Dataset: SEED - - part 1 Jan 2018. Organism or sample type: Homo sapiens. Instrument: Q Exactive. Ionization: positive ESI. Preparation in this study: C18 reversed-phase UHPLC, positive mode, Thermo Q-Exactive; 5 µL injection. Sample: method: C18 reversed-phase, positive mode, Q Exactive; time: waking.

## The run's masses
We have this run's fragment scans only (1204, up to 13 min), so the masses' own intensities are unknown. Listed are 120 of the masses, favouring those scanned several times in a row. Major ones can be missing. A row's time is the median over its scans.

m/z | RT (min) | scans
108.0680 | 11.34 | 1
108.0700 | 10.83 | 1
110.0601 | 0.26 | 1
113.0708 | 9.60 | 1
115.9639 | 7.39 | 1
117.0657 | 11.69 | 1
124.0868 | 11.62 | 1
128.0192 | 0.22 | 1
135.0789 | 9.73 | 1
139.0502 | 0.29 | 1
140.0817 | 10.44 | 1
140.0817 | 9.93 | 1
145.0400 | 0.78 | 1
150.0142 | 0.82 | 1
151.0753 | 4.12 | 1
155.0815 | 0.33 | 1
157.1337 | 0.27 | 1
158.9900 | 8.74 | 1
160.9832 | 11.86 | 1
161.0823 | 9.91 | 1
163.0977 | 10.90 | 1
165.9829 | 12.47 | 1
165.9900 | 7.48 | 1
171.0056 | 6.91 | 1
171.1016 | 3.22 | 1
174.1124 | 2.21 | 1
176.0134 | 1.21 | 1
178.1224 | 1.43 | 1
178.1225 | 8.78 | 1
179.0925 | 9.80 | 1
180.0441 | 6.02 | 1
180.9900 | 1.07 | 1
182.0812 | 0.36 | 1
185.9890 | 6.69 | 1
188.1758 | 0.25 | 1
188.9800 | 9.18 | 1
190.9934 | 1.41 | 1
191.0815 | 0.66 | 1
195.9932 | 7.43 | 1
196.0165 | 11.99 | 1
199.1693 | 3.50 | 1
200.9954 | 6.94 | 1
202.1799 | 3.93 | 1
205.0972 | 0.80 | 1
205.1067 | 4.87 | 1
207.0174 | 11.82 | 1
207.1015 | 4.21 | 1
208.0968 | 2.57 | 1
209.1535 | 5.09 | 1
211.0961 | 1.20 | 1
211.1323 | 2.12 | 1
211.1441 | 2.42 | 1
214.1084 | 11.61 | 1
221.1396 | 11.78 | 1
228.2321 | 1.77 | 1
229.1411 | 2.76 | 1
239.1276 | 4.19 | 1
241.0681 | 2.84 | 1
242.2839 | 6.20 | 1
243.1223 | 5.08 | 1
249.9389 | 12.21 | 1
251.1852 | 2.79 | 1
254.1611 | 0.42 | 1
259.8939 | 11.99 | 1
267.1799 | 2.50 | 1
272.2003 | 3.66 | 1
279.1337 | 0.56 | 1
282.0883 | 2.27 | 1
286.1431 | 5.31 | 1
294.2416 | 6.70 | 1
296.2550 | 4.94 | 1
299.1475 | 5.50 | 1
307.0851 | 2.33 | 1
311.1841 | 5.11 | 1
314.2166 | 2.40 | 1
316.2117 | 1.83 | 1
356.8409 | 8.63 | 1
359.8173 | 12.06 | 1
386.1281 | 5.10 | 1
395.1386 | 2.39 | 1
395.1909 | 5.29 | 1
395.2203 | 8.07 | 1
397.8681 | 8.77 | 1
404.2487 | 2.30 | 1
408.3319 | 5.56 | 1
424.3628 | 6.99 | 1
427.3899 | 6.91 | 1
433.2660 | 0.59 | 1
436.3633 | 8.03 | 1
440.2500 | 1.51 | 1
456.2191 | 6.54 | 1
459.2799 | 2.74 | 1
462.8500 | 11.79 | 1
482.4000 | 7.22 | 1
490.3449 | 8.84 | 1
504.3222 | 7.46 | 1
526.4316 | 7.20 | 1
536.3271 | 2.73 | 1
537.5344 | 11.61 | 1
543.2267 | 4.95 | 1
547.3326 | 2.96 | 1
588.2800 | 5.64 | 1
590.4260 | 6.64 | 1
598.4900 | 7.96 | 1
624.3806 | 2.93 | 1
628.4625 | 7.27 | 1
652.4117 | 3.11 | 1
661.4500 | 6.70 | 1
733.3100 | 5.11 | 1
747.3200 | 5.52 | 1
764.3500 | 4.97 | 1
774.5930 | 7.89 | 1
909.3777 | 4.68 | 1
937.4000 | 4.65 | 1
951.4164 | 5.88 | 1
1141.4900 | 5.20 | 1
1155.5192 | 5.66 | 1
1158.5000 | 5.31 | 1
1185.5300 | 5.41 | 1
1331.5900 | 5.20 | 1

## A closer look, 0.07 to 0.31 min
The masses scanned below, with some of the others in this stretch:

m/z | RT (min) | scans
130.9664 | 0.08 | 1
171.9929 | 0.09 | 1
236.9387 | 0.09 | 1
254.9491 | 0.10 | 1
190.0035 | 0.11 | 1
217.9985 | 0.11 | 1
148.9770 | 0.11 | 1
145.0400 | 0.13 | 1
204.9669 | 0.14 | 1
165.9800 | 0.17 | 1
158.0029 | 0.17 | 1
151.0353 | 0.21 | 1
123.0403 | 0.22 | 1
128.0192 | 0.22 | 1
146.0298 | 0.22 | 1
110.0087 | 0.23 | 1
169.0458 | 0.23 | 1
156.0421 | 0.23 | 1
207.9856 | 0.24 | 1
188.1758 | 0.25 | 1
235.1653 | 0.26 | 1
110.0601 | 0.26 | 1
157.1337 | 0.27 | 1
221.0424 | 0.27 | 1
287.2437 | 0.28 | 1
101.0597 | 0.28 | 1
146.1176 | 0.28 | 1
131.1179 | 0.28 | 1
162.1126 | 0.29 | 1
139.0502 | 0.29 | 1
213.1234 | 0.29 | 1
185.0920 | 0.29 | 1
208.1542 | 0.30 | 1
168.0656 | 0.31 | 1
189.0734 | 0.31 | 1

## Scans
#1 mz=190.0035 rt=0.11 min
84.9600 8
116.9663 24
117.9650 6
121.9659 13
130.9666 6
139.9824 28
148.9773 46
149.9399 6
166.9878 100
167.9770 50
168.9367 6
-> Likely inorganic or metal-containing ion.

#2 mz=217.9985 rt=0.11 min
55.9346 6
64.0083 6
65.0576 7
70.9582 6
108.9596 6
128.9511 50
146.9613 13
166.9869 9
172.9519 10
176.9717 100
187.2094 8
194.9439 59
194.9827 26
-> Likely inorganic or metal-containing ion.

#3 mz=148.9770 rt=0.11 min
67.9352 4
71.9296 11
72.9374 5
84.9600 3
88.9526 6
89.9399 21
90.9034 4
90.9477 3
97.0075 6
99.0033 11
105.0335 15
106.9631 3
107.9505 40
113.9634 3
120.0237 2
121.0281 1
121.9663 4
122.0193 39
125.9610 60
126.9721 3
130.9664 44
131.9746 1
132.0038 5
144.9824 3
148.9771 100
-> Likely inorganic or metal-containing ion.

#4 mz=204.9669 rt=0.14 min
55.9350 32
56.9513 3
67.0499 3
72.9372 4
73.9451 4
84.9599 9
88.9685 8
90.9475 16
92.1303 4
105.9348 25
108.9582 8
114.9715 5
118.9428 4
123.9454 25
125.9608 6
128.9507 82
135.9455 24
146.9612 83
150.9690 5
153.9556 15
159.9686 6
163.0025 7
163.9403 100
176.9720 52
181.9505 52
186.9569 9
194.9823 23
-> Likely inorganic or metal-containing ion.

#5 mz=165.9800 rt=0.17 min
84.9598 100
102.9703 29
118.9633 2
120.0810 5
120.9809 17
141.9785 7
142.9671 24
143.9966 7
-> Likely inorganic or metal-containing ion.

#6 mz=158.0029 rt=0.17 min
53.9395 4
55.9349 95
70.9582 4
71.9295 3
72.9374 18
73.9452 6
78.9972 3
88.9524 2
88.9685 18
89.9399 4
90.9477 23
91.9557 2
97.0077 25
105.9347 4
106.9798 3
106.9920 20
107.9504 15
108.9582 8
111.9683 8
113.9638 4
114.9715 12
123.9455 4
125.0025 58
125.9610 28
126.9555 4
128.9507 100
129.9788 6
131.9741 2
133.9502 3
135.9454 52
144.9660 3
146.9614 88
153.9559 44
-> Likely inorganic or metal-containing ion.

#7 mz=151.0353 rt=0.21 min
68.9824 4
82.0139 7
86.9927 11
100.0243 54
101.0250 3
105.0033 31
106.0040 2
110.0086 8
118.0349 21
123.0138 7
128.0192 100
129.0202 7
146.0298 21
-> Likely magnesium adduct ion: MgC5H7N2O2+.

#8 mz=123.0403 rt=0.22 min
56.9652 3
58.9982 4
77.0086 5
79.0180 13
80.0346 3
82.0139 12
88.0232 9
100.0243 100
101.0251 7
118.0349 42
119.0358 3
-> Likely magnesium adduct ion: MgC4H7N2O+.

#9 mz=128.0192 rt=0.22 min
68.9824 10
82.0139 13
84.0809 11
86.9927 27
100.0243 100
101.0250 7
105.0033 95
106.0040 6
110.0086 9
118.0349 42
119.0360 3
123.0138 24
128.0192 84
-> Likely magnesium adduct ion: MgC3H6NO3+.

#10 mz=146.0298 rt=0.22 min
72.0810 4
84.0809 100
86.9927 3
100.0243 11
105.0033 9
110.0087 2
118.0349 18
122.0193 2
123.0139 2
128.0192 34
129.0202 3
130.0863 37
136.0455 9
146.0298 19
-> Likely magnesium adduct ion: MgC3H8NO4+.

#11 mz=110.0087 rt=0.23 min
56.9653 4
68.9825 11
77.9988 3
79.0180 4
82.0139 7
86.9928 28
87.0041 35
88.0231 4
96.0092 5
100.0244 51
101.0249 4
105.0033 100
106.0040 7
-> Likely magnesium adduct ion: MgC3H4NO2+.

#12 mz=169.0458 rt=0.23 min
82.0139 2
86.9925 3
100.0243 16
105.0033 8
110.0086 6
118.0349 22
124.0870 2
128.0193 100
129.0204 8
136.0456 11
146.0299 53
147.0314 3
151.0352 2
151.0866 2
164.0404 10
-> Likely magnesium adduct ion: MgC5H9N2O3+. A better scan would help confirm this.

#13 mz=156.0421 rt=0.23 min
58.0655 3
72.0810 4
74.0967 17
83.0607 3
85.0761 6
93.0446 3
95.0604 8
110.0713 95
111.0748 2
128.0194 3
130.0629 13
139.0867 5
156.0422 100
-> Ion formula probably C3H11NO4P+. This spectrum alone may not be enough to confirm it. Some main peaks are unassigned, so the spectrum may be mixed.

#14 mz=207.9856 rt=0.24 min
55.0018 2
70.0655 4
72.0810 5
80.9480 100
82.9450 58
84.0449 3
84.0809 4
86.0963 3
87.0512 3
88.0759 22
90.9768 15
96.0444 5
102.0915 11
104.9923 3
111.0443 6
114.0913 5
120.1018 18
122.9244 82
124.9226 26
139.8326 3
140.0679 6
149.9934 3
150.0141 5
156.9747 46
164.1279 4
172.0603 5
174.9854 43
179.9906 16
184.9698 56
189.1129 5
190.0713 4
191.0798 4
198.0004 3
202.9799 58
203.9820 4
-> Likely inorganic or metal-containing ion.

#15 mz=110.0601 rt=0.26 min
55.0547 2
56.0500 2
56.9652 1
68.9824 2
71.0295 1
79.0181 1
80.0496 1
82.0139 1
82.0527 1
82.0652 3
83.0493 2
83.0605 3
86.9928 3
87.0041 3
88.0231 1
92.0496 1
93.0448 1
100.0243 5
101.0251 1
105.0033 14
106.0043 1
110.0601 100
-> Composition C6H8NO+; not identified further. This ion alone may not settle the call.

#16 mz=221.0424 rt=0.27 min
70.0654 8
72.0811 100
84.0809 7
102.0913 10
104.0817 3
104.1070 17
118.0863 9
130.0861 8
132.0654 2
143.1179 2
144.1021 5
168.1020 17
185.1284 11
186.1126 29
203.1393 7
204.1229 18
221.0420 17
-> Ion formula probably C6H14KO6+. This ion alone may not settle the call. Some main peaks are unassigned, so the spectrum may be mixed.

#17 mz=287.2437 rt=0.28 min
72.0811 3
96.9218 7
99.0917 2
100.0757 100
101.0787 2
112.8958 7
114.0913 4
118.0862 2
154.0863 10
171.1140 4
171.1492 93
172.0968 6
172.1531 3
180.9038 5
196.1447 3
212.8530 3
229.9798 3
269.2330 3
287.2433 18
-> Likely N1,N12-Diacetylspermine, CC(=O)NCCCNCCCCNCCCNC(C)=O (C14H30N4O2, [M+H]+). Class: Carboximidic acids and derivatives.
Peak assignments: m/z 287.2433 C14H31N4O2+ (precursor) | m/z 171.1492 C9H19N2O+ (*CCCCNCCCNC(C)=O) | m/z 154.0863 C8H12NO2+ | m/z 100.0757 C5H10NO+ (*CCCNC(C)=O)
Chance of each structure for C14H30N4O2 [M+H]+: N1,N12-Diacetylspermine, CC(=O)NCCCNCCCCNCCCNC(C)=O 0.71 | not listed 0.29

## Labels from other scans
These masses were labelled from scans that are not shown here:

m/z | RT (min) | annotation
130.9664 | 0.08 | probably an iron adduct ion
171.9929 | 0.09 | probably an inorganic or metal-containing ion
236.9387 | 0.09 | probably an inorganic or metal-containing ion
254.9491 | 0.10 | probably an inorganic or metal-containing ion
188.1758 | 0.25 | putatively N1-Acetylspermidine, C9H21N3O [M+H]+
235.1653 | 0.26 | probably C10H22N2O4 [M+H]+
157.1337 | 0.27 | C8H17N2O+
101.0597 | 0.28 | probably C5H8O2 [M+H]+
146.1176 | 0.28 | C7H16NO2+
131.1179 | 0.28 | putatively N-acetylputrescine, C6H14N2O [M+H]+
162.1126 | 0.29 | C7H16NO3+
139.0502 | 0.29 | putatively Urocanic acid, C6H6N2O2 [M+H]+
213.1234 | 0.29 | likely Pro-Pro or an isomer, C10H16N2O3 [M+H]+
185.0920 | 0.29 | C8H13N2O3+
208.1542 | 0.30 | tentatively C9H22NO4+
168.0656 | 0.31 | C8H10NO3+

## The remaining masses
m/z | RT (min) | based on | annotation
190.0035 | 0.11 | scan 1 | probably an inorganic or metal-containing ion
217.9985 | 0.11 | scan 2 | probably an inorganic or metal-containing ion
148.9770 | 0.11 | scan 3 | probably an inorganic or metal-containing ion
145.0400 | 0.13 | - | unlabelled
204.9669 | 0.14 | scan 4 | probably an inorganic or metal-containing ion
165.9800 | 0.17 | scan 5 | probably an inorganic or metal-containing ion
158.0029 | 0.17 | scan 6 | probably an inorganic or metal-containing ion
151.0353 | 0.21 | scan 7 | probably a magnesium adduct ion
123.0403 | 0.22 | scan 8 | probably a magnesium adduct ion
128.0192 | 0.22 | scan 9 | probably a magnesium adduct ion
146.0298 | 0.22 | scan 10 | probably a magnesium adduct ion
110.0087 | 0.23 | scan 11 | probably a magnesium adduct ion
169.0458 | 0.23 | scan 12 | probably a magnesium adduct ion
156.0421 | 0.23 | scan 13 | tentatively C3H11NO4P+ (the spectrum may be mixed)
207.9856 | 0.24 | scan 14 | probably an inorganic or metal-containing ion
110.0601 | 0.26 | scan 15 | probably C6H8NO+
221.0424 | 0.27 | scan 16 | tentatively C6H14KO6+ (the spectrum may be mixed)
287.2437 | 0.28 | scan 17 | likely N1,N12-Diacetylspermine, C14H30N4O2 [M+H]+
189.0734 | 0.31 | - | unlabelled